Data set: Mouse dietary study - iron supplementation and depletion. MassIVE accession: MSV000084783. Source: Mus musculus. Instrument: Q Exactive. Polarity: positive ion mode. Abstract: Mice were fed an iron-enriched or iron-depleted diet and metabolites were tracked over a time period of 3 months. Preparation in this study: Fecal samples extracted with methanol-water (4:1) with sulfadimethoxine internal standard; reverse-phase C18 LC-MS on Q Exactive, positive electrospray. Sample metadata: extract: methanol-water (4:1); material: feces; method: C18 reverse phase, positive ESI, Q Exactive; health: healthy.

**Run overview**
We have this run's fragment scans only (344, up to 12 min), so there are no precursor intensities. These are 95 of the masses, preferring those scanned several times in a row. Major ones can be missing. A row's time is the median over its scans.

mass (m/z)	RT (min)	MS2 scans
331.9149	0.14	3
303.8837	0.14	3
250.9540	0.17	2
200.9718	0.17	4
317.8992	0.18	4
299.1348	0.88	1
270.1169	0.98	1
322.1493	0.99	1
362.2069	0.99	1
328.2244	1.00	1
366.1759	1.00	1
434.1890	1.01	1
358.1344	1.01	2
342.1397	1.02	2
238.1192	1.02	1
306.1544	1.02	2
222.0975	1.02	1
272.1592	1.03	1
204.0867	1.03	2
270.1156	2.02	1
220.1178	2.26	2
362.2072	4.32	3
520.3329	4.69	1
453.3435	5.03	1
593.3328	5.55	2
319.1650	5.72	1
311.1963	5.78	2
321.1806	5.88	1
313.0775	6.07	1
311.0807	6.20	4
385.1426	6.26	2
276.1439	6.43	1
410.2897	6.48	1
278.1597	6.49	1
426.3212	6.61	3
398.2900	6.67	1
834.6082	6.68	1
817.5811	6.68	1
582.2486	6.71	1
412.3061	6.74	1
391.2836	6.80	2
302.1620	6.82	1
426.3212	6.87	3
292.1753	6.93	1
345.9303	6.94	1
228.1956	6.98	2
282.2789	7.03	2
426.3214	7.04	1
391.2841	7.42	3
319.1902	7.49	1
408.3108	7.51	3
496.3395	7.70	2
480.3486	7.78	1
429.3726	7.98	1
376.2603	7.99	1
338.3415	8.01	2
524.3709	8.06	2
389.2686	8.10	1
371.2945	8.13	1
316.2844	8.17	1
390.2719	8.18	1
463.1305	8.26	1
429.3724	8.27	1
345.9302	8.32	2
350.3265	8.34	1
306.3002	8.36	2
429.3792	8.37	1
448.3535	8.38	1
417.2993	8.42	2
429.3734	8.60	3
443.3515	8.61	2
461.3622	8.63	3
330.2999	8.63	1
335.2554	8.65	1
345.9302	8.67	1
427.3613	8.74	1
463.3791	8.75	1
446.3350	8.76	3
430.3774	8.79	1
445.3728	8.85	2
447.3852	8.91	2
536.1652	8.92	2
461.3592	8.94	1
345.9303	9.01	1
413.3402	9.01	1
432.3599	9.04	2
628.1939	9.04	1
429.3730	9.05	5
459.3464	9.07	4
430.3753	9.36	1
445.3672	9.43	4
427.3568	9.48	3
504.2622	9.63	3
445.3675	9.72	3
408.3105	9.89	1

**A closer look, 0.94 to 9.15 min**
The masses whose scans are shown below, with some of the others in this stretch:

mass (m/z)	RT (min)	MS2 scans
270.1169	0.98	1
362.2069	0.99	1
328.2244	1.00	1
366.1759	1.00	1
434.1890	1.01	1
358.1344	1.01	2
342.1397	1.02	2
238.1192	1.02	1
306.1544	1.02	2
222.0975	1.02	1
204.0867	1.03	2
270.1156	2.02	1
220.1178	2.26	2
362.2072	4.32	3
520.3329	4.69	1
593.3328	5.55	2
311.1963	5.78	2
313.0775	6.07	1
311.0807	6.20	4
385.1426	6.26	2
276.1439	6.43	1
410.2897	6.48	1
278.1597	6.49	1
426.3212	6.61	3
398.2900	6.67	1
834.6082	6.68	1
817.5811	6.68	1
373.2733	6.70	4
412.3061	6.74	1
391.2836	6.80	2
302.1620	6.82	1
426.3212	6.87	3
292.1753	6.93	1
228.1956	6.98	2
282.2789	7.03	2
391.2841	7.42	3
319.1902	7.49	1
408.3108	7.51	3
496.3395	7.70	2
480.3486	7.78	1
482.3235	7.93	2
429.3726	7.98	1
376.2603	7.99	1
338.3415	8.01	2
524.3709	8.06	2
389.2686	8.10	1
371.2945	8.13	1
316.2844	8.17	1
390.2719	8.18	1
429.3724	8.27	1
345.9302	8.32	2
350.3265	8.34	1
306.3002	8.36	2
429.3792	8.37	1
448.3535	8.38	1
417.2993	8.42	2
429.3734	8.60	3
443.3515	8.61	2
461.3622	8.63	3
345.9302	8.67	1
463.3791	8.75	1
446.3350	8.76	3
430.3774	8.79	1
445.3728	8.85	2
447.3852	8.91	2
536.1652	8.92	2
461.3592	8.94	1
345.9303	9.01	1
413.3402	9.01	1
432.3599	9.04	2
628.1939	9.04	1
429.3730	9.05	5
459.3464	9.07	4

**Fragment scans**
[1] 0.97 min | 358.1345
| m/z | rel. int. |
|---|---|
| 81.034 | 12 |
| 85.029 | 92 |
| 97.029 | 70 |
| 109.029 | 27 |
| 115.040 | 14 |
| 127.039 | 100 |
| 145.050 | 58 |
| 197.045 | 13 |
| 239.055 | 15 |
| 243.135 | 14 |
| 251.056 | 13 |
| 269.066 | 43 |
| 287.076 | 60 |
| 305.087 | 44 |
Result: Likely formula C12H20O11 ([M+NH4]+, ion C12H24NO11+).
Assigned peaks:
- 305.087 C12H17O9+
- 287.076 C12H15O8+
- 269.066 C12H13O7+
- 239.055 C11H11O6+
- 197.045 C9H9O5+
- 145.050 C6H9O4+
- 127.039 C6H7O3+
- 115.040 C5H7O3+
- 109.029 C6H5O2+
- 97.029 C5H5O2+
- 85.029 C4H5O2+
- 81.034 C5H5O+

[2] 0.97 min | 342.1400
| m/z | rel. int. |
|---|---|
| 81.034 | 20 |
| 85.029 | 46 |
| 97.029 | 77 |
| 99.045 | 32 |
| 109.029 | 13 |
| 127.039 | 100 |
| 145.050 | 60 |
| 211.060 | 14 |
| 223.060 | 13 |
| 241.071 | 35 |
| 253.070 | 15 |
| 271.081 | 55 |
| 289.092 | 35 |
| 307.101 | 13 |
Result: Likely formula C12H20O10 ([M+NH4]+, ion C12H24NO10+).
Assigned peaks:
- 289.092 C12H17O8+
- 271.081 C12H15O7+
- 241.071 C11H13O6+
- 223.060 C11H11O5+
- 211.060 C10H11O5+
- 145.050 C6H9O4+
- 127.039 C6H7O3+
- 109.029 C6H5O2+
- 99.045 C5H7O2+
- 97.029 C5H5O2+
- 85.029 C4H5O2+
- 81.034 C5H5O+

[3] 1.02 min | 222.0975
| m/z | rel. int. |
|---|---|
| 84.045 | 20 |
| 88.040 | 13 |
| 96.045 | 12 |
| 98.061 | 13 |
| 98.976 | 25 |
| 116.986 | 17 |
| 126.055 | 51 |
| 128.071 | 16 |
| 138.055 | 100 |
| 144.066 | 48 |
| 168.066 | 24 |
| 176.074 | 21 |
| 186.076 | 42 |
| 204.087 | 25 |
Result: Likely N-acetylglucosamine, CC(=O)NC1C(O)OC(CO)C(O)C1O or a close isomer (C8H15NO6, [M+H]+). Likely class: Organooxygen compounds.
Assigned peaks:
- 204.087 C8H14NO5+
- 186.076 C8H12NO4+
- 168.066 C8H10NO3+
- 144.066 C6H10NO3+
- 138.055 C7H8NO2+
- 128.071 C6H10NO2+
- 126.055 C6H8NO2+
- 98.061 C5H8NO+
- 96.045 C5H6NO+
- 88.040 C3H6NO2+
- 84.045 C4H6NO+

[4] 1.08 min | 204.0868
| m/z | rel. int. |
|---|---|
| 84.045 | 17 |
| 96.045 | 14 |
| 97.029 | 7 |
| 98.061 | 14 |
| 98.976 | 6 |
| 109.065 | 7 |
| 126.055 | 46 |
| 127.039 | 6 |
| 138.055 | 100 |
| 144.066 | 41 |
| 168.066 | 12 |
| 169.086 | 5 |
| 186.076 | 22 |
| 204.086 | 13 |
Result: Appears at about the same time as scan 3, and the two masses fit one molecule, C8H15NO6, as [M+H]+ there and [M+H-H2O]+ here. That would make the ion C8H14NO5+.
Assigned peaks:
- 204.086 C8H14NO5+ (precursor)
- 186.076 C8H12NO4+
- 168.066 C8H10NO3+
- 144.066 C6H10NO3+
- 138.055 C7H8NO2+
- 127.039 C6H7O3+
- 126.055 C6H8NO2+
- 109.065 C7H9O+
- 98.061 C5H8NO+
- 97.029 C5H5O2+
- 96.045 C5H6NO+
- 84.045 C4H6NO+

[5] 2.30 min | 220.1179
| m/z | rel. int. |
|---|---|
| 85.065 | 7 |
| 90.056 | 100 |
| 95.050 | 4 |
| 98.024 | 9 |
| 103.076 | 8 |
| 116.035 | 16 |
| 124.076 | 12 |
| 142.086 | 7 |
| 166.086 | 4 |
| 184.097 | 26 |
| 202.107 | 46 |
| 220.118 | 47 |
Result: Level 2: pantothenic acid | C9H17NO5 | [M+H]+ | CC(C)(CO)C(O)C(=O)NCCC(=O)O. Compound class: Organooxygen compounds.
Assigned peaks:
- 220.118 C9H18NO5+ (precursor)
- 202.107 C9H16NO4+
- 184.097 C9H14NO3+
- 166.086 C9H12NO2+
- 142.086 C7H12NO2+
- 124.076 C7H10NO+
- 116.035 C4H6NO3+ (*C(=O)NCCC(=O)O)
- 103.076 C5H11O2+ (*C(O)C(C)(C)CO)
- 98.024 C4H4NO2+
- 95.050 C6H7O+
- 90.056 C3H8NO2+
- 85.065 C5H9O+

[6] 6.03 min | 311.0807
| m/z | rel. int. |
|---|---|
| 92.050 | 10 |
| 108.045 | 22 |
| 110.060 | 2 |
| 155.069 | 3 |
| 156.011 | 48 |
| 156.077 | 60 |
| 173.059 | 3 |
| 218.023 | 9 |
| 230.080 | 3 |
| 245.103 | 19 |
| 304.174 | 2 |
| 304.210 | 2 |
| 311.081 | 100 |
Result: Level 2: Sulfadimethoxine | C12H14N4O4S | [M+H]+ | COc1cc(NS(=O)(=O)c2ccc(N)cc2)nc(OC)n1. Compound class: Benzenoids > Benzene and substituted derivatives.
Assigned peaks:
- 311.081 C12H15N4O4S+ (precursor)
- 245.103 C12H13N4O2+
- 218.023 C6H8N3O4S+ (*S(=O)(=O)Nc1cc(OC)nc(OC)n1)
- 156.077 C6H10N3O2+ (*Nc1cc(OC)nc(OC)n1)
- 156.011 C6H6NO2S+ (*S(=O)(=O)c1ccc(N)cc1)
- 110.060 C6H8NO+
- 108.045 C6H6NO+
- 92.050 C6H6N+ (*c1ccc(N)cc1)

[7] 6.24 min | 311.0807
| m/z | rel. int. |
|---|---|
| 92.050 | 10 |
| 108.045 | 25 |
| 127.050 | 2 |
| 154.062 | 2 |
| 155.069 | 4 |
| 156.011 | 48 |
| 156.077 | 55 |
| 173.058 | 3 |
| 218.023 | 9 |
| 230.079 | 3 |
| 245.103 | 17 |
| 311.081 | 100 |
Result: Level 2: Sulfadimethoxine | C12H14N4O4S | [M+H]+ | COc1cc(NS(=O)(=O)c2ccc(N)cc2)nc(OC)n1. Belongs to Benzene and substituted derivatives.
Assigned peaks:
- 311.081 C12H15N4O4S+ (precursor)
- 245.103 C12H13N4O2+
- 218.023 C6H8N3O4S+ (*S(=O)(=O)Nc1cc(OC)nc(OC)n1)
- 156.077 C6H10N3O2+ (*Nc1cc(OC)nc(OC)n1)
- 156.011 C6H6NO2S+ (*S(=O)(=O)c1ccc(N)cc1)
- 154.062 C6H8N3O2+ (*Nc1cc(OC)nc(OC)n1)
- 127.050 C5H7N2O2+
- 108.045 C6H6NO+
- 92.050 C6H6N+ (*c1ccc(N)cc1)

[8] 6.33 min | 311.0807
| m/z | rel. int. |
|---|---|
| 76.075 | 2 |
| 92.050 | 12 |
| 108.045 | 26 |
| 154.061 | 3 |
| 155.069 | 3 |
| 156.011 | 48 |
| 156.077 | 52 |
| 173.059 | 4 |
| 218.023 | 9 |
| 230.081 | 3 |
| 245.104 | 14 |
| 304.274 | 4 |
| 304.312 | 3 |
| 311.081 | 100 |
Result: [M+H]+, C12H14N4O4S, COc1cc(NS(=O)(=O)c2ccc(N)cc2)nc(OC)n1, Sulfadimethoxine [level 2] The spectrum does not separate it from Sulfadoxine (COc1ncnc(NS(=O)(=O)c2ccc(N)cc2)c1OC). Compound class: Benzene and substituted derivatives.
Assigned peaks:
- 311.081 C12H15N4O4S+ (precursor)
- 245.104 C12H13N4O2+
- 218.023 C6H8N3O4S+
- 156.077 C6H10N3O2+
- 156.011 C6H6NO2S+
- 154.061 C6H8N3O2+
- 108.045 C6H6NO+
- 92.050 C6H6N+

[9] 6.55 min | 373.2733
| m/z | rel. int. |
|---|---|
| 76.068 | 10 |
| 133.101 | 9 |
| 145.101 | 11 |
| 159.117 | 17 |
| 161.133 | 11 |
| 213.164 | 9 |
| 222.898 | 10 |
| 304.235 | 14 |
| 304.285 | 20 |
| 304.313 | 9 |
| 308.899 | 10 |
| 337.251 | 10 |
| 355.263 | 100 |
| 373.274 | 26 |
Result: The ion is C24H37O3+. Likely class: Steroids and steroid derivatives. Possibly formed in the source.
Assigned peaks:
- 373.274 C24H37O3+ (precursor)
- 355.263 C24H35O2+
- 213.164 C16H21+
- 161.133 C12H17+
- 159.117 C12H15+
- 145.101 C11H13+
- 133.101 C10H13+

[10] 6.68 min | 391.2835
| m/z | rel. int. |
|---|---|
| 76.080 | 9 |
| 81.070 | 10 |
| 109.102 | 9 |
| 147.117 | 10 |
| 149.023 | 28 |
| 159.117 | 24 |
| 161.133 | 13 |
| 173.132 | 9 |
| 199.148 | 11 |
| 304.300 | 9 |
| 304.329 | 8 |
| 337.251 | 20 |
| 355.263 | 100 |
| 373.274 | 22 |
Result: The ion is C24H39O4+. Likely class: Steroids and steroid derivatives.
Assigned peaks:
- 373.274 C24H37O3+
- 355.263 C24H35O2+
- 199.148 C15H19+
- 173.132 C13H17+
- 161.133 C12H17+
- 159.117 C12H15+
- 149.023 C8H5O3+
- 147.117 C11H15+
- 109.102 C8H13+
- 81.070 C6H9+

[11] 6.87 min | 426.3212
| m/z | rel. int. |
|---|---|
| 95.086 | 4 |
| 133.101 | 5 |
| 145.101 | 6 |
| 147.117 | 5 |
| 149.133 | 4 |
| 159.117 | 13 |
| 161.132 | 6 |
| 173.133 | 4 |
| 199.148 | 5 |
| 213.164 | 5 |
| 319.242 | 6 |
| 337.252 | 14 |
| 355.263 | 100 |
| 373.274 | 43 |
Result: Neutral formula C24H40O5 ([M+NH4]+); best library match cholic acid, SMILES CC(CCC(=O)O)C1CCC2C3C(O)CC4CC(O)CCC4(C)C3CC(O)C12C. Class: Lipids and lipid-like molecules > Steroids and steroid derivatives.
Assigned peaks:
- 373.274 C24H37O3+
- 355.263 C24H35O2+
- 337.252 C24H33O+
- 213.164 C16H21+
- 199.148 C15H19+
- 173.133 C13H17+
- 161.132 C12H17+
- 159.117 C12H15+
- 149.133 C11H17+
- 147.117 C11H15+
- 145.101 C11H13+
- 133.101 C10H13+
- 95.086 C7H11+

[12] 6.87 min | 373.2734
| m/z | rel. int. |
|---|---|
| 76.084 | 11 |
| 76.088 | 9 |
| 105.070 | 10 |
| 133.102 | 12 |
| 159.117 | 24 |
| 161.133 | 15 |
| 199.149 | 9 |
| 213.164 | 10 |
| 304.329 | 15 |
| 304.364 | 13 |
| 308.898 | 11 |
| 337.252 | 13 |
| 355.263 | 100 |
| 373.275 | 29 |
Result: The ion is C24H37O3+. Likely class: Steroids and steroid derivatives.
Assigned peaks:
- 373.275 C24H37O3+ (precursor)
- 355.263 C24H35O2+
- 337.252 C24H33O+
- 213.164 C16H21+
- 199.149 C15H19+
- 161.133 C12H17+
- 159.117 C12H15+
- 133.102 C10H13+
- 105.070 C8H9+

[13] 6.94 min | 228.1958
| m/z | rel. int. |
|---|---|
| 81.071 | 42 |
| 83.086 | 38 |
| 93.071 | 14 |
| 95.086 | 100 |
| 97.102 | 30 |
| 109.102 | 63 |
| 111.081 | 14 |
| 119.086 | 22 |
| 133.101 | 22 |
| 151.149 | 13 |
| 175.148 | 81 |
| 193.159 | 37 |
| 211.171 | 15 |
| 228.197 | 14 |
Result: The ion is C13H26NO2+. Likely class: Fatty Acyls.
Assigned peaks:
- 228.197 C13H26NO2+ (precursor)
- 211.171 C13H23O2+
- 193.159 C13H21O+
- 175.148 C13H19+
- 151.149 C11H19+
- 133.101 C10H13+
- 119.086 C9H11+
- 111.081 C7H11O+
- 109.102 C8H13+
- 97.102 C7H13+
- 95.086 C7H11+
- 93.071 C7H9+
- 83.086 C6H11+
- 81.071 C6H9+

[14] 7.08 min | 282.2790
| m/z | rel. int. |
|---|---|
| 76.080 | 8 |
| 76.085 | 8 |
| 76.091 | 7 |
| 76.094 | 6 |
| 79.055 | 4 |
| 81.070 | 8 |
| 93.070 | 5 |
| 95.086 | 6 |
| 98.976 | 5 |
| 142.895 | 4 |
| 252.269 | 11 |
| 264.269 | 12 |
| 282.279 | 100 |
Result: The ion is C18H36NO+.
Assigned peaks:
- 282.279 C18H36NO+ (precursor)
- 264.269 C18H34N+
- 252.269 C17H34N+
- 95.086 C7H11+
- 93.070 C7H9+
- 81.070 C6H9+
- 79.055 C6H7+

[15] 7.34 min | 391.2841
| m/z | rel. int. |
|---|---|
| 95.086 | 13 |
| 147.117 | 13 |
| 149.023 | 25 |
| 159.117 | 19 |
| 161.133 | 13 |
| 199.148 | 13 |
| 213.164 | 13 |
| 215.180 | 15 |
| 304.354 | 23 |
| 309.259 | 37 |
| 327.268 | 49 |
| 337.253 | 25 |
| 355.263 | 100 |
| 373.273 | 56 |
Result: Likely formula C24H38O4 ([M+H]+, ion C24H39O4+). Likely class: Steroids and steroid derivatives.
Assigned peaks:
- 373.273 C24H37O3+
- 355.263 C24H35O2+
- 337.253 C24H33O+
- 327.268 C23H35O+
- 309.259 C23H33+
- 215.180 C16H23+
- 213.164 C16H21+
- 199.148 C15H19+
- 161.133 C12H17+
- 159.117 C12H15+
- 149.023 C8H5O3+
- 147.117 C11H15+
- 95.086 C7H11+
Chance of each structure for C24H38O4 [M+H]+:
- 0.15 12-Ketolithocholic acid, CC(CCC(=O)O)C1CCC2C3CCC4CC(O)CCC4(C)C3CC(=O)C12C
- 0.05 3beta-Hydroxy-11-oxo-5beta-cholan-24-oic Acid, CC(CCC(=O)O)C1CCC2C3CCC4CC(O)CCC4(C)C3C(=O)CC12C
- 0.04 3a,7k-chenodeoxy-cholic-acid, CC(CCC(=O)O)C1CCC2C3C(=O)CC4CC(O)CCC4(C)C3CCC12C
- 0.76 not listed

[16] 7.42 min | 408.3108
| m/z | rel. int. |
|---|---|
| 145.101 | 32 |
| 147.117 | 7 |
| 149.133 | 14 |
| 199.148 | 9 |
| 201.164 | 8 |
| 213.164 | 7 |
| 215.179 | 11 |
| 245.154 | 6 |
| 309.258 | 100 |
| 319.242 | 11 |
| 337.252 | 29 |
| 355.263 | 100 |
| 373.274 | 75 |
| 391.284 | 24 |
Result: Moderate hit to 12-Ketolithocholic acid, CC(CCC(=O)O)C1CCC2C3CCC4CC(O)CCC4(C)C3CC(=O)C12C; C24H38O4 as [M+NH4]+. The formula is firmer than the structure. Class: Lipids and lipid-like molecules > Steroids and steroid derivatives.
Assigned peaks:
- 391.284 C24H39O4+
- 373.274 C24H37O3+
- 355.263 C24H35O2+
- 337.252 C24H33O+
- 309.258 C23H33+
- 215.179 C16H23+
- 213.164 C16H21+
- 201.164 C15H21+
- 199.148 C15H19+
- 149.133 C11H17+
- 147.117 C11H15+
- 145.101 C11H13+

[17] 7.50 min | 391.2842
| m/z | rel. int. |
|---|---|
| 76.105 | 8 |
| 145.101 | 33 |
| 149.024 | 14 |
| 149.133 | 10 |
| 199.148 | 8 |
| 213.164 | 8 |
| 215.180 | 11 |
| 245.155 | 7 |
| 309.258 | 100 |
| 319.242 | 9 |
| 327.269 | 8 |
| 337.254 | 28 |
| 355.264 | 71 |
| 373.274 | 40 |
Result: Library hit: 12-Ketolithocholic acid; C24H38O4; [M+H]+; OC1CCC2(C)C(CCC3C2CC(=O)C2(C)C(C(C)CCC(=O)O)CCC32)C1. Compound class: Steroids and steroid derivatives.
Assigned peaks:
- 373.274 C24H37O3+
- 355.264 C24H35O2+
- 337.254 C24H33O+
- 327.269 C23H35O+
- 319.242 C24H31+
- 309.258 C23H33+
- 245.155 C16H21O2+
- 215.180 C16H23+
- 213.164 C16H21+
- 199.148 C15H19+
- 149.133 C11H17+
- 149.024 C8H5O3+
- 145.101 C11H13+

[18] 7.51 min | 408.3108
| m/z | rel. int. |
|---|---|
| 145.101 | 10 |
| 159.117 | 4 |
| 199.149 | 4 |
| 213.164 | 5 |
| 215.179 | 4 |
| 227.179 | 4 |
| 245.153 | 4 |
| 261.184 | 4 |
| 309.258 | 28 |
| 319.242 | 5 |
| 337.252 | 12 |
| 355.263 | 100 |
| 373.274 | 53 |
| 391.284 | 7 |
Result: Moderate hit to 12-Ketolithocholic acid, C1CC2C3CCC4CC(O)CCC4(C)C3CC(=O)C2(C)C1C(C)CCC(=O)O; C24H38O4 as [M+NH4]+. The formula is firmer than the structure. (Lipids and lipid-like molecules / Steroids and steroid derivatives).
Assigned peaks:
- 391.284 C24H39O4+
- 373.274 C24H37O3+
- 355.263 C24H35O2+
- 337.252 C24H33O+
- 309.258 C23H33+
- 213.164 C16H21+
- 199.149 C15H19+
- 159.117 C12H15+
- 145.101 C11H13+

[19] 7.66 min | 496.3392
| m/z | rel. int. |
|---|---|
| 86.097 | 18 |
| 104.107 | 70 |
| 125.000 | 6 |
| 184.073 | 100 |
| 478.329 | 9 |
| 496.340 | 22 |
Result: Level 3: LPC 16:0 | C24H50NO7P | [M+H]+.
Assigned peaks:
- 496.340 C24H51NO7P+ (precursor)
- 478.329 C24H49NO6P+
- 184.073 C5H15NO4P+
- 125.000 C2H6O4P+
- 104.107 C5H14NO+
- 86.097 C5H12N+

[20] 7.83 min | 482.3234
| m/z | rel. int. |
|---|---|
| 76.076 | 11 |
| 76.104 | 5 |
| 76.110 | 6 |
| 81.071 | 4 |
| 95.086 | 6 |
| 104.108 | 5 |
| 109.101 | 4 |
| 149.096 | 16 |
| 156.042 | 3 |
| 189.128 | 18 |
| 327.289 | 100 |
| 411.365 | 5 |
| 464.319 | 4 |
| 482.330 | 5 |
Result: Likely formula C23H48NO7P ([M+H]+, ion C23H49NO7P+). Likely class: Glycerophospholipids.
Assigned peaks:
- 482.330 C23H49NO7P+ (precursor)
- 327.289 C20H39O3+
- 189.128 C13H17O+
- 149.096 C10H13O+
- 104.108 C5H14NO+
- 95.086 C7H11+
- 76.076 C3H10NO+
Chance of each structure for C23H48NO7P [M+H]+:
- 0.17 CCCCCCCCCCCCCCCCC(=O)OCC(O)COP(=O)(O)OCCNC (in silico)
- 0.83 not listed

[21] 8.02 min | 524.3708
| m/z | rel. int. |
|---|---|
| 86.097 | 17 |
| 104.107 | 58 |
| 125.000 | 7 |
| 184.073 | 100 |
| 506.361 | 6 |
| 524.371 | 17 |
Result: Lipid: LPC 18:0 (C26H54NO7P, [M+H]+).
Assigned peaks:
- 524.371 C26H55NO7P+ (precursor)
- 506.361 C26H53NO6P+
- 184.073 C5H15NO4P+
- 125.000 C2H6O4P+
- 104.107 C5H14NO+
- 86.097 C5H12N+

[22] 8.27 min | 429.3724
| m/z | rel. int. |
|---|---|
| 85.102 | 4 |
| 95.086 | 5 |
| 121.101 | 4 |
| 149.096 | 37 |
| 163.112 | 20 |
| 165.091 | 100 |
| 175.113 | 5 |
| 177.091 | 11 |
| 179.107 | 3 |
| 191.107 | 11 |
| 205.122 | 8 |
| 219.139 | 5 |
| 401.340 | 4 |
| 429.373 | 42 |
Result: The ion is C29H49O2+. Likely class: Prenol lipids.
Assigned peaks:
- 429.373 C29H49O2+ (precursor)
- 219.139 C14H19O2+
- 205.122 C13H17O2+
- 191.107 C12H15O2+
- 177.091 C11H13O2+
- 175.113 C12H15O+
- 165.091 C10H13O2+
- 163.112 C11H15O+
- 149.096 C10H13O+
- 121.101 C9H13+
- 95.086 C7H11+
- 85.102 C6H13+

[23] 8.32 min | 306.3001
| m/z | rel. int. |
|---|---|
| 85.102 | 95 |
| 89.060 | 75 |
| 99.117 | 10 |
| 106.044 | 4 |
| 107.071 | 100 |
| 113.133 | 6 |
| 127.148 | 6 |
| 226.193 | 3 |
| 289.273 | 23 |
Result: Likely formula C17H36O3 ([M+NH4]+, ion C17H40NO3+). Likely class: Organooxygen compounds.
Assigned peaks:
- 127.148 C9H19+
- 113.133 C8H17+
- 107.071 C4H11O3+
- 99.117 C7H15+
- 85.102 C6H13+
Chance of each structure for C17H36O3 [M+NH4]+:
- 0.16 2-(2-tridecoxyethoxy)ethanol, CCCCCCCCCCCCCOCCOCCO
- 0.08 2-[2-(11-methyldodecoxy)ethoxy]ethanol, CC(C)CCCCCCCCCCOCCOCCO
- 0.03 CCC(C)CCCCCCCCCOCCOCCO (in silico)
- 0.73 not listed

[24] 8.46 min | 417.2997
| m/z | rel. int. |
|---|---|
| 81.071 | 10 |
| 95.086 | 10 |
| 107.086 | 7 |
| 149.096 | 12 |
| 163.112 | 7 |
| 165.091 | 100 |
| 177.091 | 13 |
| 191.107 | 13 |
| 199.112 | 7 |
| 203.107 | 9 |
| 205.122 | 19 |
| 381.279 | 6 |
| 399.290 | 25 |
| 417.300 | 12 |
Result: The ion is C26H41O4+. Likely class: Prenol lipids.
Assigned peaks:
- 417.300 C26H41O4+ (precursor)
- 399.290 C26H39O3+
- 381.279 C26H37O2+
- 205.122 C13H17O2+
- 203.107 C13H15O2+
- 199.112 C14H15O+
- 191.107 C12H15O2+
- 177.091 C11H13O2+
- 165.091 C10H13O2+
- 163.112 C11H15O+
- 149.096 C10H13O+
- 107.086 C8H11+
- 95.086 C7H11+
- 81.071 C6H9+

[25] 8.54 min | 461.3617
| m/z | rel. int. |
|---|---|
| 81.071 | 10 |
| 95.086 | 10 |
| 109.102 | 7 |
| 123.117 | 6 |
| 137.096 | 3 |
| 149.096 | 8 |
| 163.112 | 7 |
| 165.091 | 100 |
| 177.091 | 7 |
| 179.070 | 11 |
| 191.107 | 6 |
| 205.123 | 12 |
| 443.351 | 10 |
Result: The ion is C29H49O4+. Likely class: Prenol lipids.
Assigned peaks:
- 205.123 C13H17O2+
- 191.107 C12H15O2+
- 179.070 C10H11O3+
- 177.091 C11H13O2+
- 165.091 C10H13O2+
- 163.112 C11H15O+
- 149.096 C10H13O+
- 123.117 C9H15+
- 109.102 C8H13+
- 95.086 C7H11+
- 81.071 C6H9+

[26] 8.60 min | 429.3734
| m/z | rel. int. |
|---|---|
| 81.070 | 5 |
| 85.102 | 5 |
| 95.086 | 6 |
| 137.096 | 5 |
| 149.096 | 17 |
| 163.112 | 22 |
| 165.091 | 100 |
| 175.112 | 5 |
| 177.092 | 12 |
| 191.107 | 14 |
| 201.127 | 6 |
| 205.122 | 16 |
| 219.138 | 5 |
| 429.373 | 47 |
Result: The ion is C29H49O2+. Likely class: Prenol lipids.
Assigned peaks:
- 429.373 C29H49O2+ (precursor)
- 219.138 C14H19O2+
- 201.127 C14H17O+
- 191.107 C12H15O2+
- 177.092 C11H13O2+
- 175.112 C12H15O+
- 165.091 C10H13O2+
- 163.112 C11H15O+
- 149.096 C10H13O+
- 137.096 C9H13O+
- 95.086 C7H11+
- 85.102 C6H13+
- 81.070 C6H9+
Chance of each structure:
- 0.12 Cc1c(C)c2c(c(C)c1O)C=CC(C)(CCCC(C)CCCC(C)CCCC(C)C)O2 as [M+H]+
- 0.09 Tocopherylquinone, CC1=C(C)C(=O)C(CCC(C)(O)CCCC(C)CCCC(C)CCCC(C)C)=C(C)C1=O as [M+H-H2O]+
- 0.04 Cc1c(C)c2c(c(C)c1O)CCC(C)(CCCC(C)CCCC(C)CCCC(C)(C)O)O2 as [M+H-H2O]+
- 0.03 13-hydroxy-alpha-tocopherol, Cc1c(C)c2c(c(C)c1O)CCC(C)(CCCC(C)CCCC(C)CCCC(C)CO)O2 as [M+H-H2O]+
- 0.72 not listed

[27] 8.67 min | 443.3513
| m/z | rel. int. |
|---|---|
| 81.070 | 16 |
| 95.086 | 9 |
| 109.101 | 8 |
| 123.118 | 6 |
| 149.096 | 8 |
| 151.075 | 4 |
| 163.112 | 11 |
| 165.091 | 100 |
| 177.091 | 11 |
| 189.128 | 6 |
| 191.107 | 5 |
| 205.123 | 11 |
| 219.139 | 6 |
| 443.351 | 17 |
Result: The ion is C29H47O3+. Likely class: Prenol lipids.
Assigned peaks:
- 443.351 C29H47O3+ (precursor)
- 219.139 C14H19O2+
- 205.123 C13H17O2+
- 191.107 C12H15O2+
- 189.128 C13H17O+
- 177.091 C11H13O2+
- 165.091 C10H13O2+
- 163.112 C11H15O+
- 149.096 C10H13O+
- 123.118 C9H15+
- 109.101 C8H13+
- 95.086 C7H11+
- 81.070 C6H9+

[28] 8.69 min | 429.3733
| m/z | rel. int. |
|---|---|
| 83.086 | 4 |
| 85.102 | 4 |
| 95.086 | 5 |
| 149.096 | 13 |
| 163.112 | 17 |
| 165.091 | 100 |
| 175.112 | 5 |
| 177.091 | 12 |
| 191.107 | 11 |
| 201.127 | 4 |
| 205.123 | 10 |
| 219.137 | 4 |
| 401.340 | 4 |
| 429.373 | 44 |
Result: The ion is C29H49O2+. Likely class: Prenol lipids.
Assigned peaks:
- 429.373 C29H49O2+ (precursor)
- 219.137 C14H19O2+
- 205.123 C13H17O2+
- 191.107 C12H15O2+
- 177.091 C11H13O2+
- 175.112 C12H15O+
- 165.091 C10H13O2+
- 163.112 C11H15O+
- 149.096 C10H13O+
- 95.086 C7H11+

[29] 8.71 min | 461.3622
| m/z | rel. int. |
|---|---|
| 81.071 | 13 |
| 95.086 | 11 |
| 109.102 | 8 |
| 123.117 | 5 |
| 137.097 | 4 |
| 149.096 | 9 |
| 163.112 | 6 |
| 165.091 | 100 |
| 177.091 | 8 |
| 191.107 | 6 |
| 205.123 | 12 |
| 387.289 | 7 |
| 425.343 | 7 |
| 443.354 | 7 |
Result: The ion is C29H49O4+. Likely class: Prenol lipids.
Assigned peaks:
- 443.354 C29H47O3+
- 425.343 C29H45O2+
- 387.289 C25H39O3+
- 205.123 C13H17O2+
- 191.107 C12H15O2+
- 177.091 C11H13O2+
- 165.091 C10H13O2+
- 163.112 C11H15O+
- 149.096 C10H13O+
- 123.117 C9H15+
- 109.102 C8H13+
- 95.086 C7H11+
- 81.071 C6H9+

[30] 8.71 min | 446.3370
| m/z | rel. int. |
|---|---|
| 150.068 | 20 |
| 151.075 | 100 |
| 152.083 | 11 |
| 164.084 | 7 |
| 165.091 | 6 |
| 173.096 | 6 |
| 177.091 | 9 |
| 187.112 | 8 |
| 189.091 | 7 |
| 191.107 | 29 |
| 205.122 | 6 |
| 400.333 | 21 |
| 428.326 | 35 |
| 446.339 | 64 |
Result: Formula only (level 4): C26H43N3O3, [M+H]+.
Assigned peaks:
- 446.339 C26H44N3O3+ (precursor)
- 428.326 C26H42N3O2+
- 400.333 C25H42N3O+
- 205.122 C13H17O2+
- 191.107 C12H15O2+
- 189.091 C12H13O2+
- 187.112 C13H15O+
- 177.091 C11H13O2+
- 173.096 C12H13O+
- 165.091 C10H13O2+
- 151.075 C9H11O2+
- 150.068 C9H10O2+•

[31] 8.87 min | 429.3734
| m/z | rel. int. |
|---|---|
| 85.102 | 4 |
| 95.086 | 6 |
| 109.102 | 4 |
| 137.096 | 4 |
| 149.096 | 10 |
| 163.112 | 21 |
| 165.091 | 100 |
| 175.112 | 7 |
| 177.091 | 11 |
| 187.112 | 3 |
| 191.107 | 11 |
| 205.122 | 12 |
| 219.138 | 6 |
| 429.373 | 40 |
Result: The ion is C29H49O2+. Likely class: Prenol lipids.
Assigned peaks:
- 429.373 C29H49O2+ (precursor)
- 219.138 C14H19O2+
- 205.122 C13H17O2+
- 191.107 C12H15O2+
- 177.091 C11H13O2+
- 175.112 C12H15O+
- 165.091 C10H13O2+
- 163.112 C11H15O+
- 149.096 C10H13O+
- 95.086 C7H11+
- 85.102 C6H13+

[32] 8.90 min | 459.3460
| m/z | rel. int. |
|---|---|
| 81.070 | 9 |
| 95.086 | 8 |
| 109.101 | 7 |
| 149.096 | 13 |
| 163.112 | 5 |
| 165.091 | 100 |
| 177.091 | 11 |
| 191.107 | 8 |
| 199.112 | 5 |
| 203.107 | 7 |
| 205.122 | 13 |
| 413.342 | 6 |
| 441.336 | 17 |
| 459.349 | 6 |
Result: The ion is C29H47O4+. Likely class: Prenol lipids.
Assigned peaks:
- 459.349 C29H47O4+ (precursor)
- 441.336 C29H45O3+
- 413.342 C28H45O2+
- 205.122 C13H17O2+
- 203.107 C13H15O2+
- 199.112 C14H15O+
- 191.107 C12H15O2+
- 177.091 C11H13O2+
- 165.091 C10H13O2+
- 163.112 C11H15O+
- 149.096 C10H13O+
- 109.101 C8H13+
- 95.086 C7H11+
- 81.070 C6H9+

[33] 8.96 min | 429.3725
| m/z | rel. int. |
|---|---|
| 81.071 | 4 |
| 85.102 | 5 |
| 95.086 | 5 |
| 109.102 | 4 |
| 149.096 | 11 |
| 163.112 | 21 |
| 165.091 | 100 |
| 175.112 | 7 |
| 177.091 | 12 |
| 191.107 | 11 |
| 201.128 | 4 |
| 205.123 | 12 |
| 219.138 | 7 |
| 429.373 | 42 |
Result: The ion is C29H49O2+. Likely class: Prenol lipids.
Assigned peaks:
- 429.373 C29H49O2+ (precursor)
- 219.138 C14H19O2+
- 205.123 C13H17O2+
- 191.107 C12H15O2+
- 177.091 C11H13O2+
- 175.112 C12H15O+
- 165.091 C10H13O2+
- 163.112 C11H15O+
- 149.096 C10H13O+
- 95.086 C7H11+
- 85.102 C6H13+
- 81.071 C6H9+

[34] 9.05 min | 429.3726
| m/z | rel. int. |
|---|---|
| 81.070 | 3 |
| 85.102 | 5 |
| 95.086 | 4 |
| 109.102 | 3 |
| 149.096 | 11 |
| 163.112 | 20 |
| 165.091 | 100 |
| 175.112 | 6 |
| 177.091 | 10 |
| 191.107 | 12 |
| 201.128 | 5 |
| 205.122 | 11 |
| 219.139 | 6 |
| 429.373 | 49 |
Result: The ion is C29H49O2+. Likely class: Prenol lipids.
Assigned peaks:
- 429.373 C29H49O2+ (precursor)
- 219.139 C14H19O2+
- 205.122 C13H17O2+
- 201.128 C14H17O+
- 191.107 C12H15O2+
- 177.091 C11H13O2+
- 175.112 C12H15O+
- 165.091 C10H13O2+
- 163.112 C11H15O+
- 149.096 C10H13O+
- 85.102 C6H13+

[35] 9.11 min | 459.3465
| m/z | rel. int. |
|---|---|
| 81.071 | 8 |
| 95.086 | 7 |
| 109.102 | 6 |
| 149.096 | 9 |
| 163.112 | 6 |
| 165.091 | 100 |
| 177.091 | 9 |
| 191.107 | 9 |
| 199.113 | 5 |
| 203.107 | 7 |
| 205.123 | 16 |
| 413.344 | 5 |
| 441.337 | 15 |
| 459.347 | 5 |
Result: The ion is C29H47O4+. Likely class: Prenol lipids.
Assigned peaks:
- 459.347 C29H47O4+ (precursor)
- 441.337 C29H45O3+
- 413.344 C28H45O2+
- 205.123 C13H17O2+
- 203.107 C13H15O2+
- 199.113 C14H15O+
- 191.107 C12H15O2+
- 177.091 C11H13O2+
- 165.091 C10H13O2+
- 163.112 C11H15O+
- 149.096 C10H13O+
- 109.102 C8H13+
- 95.086 C7H11+
- 81.071 C6H9+

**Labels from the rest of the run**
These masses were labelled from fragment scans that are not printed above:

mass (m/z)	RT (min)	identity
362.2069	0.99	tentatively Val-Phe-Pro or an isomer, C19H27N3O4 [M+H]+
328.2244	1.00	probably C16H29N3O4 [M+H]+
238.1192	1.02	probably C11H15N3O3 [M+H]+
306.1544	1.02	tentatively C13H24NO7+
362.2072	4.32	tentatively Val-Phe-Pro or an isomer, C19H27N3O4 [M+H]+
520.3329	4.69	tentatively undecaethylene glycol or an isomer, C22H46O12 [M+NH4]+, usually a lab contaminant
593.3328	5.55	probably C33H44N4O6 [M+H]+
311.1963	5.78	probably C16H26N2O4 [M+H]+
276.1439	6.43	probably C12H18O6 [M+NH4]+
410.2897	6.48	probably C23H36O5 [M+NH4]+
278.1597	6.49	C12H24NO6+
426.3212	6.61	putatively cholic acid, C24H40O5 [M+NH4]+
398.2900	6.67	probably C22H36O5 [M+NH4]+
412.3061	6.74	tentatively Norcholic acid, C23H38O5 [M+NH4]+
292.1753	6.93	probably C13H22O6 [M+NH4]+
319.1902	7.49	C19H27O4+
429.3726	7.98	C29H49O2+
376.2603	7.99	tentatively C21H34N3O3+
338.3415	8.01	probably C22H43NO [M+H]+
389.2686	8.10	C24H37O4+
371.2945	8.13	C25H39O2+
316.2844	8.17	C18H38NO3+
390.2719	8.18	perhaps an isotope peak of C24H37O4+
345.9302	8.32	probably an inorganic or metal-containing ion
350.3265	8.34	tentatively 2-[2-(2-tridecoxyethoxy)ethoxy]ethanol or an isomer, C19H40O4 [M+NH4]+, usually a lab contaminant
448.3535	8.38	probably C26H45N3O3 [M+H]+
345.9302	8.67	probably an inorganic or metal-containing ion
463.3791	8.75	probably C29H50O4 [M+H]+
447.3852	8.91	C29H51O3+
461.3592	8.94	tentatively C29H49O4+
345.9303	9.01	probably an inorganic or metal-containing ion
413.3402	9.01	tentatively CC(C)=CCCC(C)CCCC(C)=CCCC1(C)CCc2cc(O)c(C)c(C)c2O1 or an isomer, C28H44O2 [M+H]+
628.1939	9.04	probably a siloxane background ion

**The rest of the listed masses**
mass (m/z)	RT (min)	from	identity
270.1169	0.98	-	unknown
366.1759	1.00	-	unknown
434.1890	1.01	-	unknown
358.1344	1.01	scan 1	probably C12H20O11 [M+NH4]+
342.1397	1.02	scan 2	probably C12H20O10 [M+NH4]+
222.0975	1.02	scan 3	likely N-acetylglucosamine or an isomer, C8H15NO6 [M+H]+
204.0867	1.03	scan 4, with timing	probably [M+H-H2O]+ of the molecule that gives 222.0975 (likely N-acetylglucosamine or an isomer)
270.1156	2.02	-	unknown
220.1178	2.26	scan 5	putatively pantothenic acid, C9H17NO5 [M+H]+
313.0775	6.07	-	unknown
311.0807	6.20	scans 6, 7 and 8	putatively Sulfadimethoxine, C12H14N4O4S [M+H]+, often an added standard
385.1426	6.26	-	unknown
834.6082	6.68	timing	probably [2M+NH4]+ of the molecule that gives 426.3212 (putatively cholic acid)
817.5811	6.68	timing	probably [2M+H]+ of the molecule that gives 426.3212 (putatively cholic acid)
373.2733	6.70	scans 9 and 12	C24H37O3+
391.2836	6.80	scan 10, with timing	probably [M+H-H2O]+ of the molecule that gives 426.3212 (putatively cholic acid)
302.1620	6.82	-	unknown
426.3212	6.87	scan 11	putatively cholic acid, C24H40O5 [M+NH4]+
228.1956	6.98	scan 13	C13H26NO2+
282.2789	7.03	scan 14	C18H36NO+
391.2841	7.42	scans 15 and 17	putatively 12-Ketolithocholic acid, C24H38O4 [M+H]+
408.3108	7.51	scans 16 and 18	tentatively 12-Ketolithocholic acid or an isomer, C24H38O4 [M+NH4]+
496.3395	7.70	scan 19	LPC 16:0, C24H50NO7P [M+H]+
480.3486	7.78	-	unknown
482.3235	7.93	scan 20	probably C23H48NO7P [M+H]+
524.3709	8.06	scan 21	LPC 18:0, C26H54NO7P [M+H]+
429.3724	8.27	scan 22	C29H49O2+
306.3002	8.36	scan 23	probably C17H36O3 [M+NH4]+
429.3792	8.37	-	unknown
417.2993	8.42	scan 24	C26H41O4+
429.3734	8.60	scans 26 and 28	C29H49O2+
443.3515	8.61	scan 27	C29H47O3+
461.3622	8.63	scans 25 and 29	C29H49O4+
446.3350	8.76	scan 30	probably C26H43N3O3 [M+H]+
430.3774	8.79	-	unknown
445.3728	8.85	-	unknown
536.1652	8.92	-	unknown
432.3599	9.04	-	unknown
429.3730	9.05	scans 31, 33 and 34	C29H49O2+
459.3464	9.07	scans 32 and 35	C29H47O4+

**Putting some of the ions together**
- At 1.02 min, 2 masses probably come from one molecule, likely N-acetylglucosamine or an isomer (C8H15NO6): 222.0975 [M+H]+ and 204.0867 [M+H-H2O]+.
- At 6.61 min, 3 masses probably come from one molecule, putatively cholic acid (C24H40O5): 426.3212 [M+NH4]+, 817.5811 [2M+H]+ and 834.6082 [2M+NH4]+.
- At 6.87 min, 2 masses probably come from one molecule, putatively cholic acid (C24H40O5): 426.3212 [M+NH4]+ and 391.2836 [M+H-H2O]+.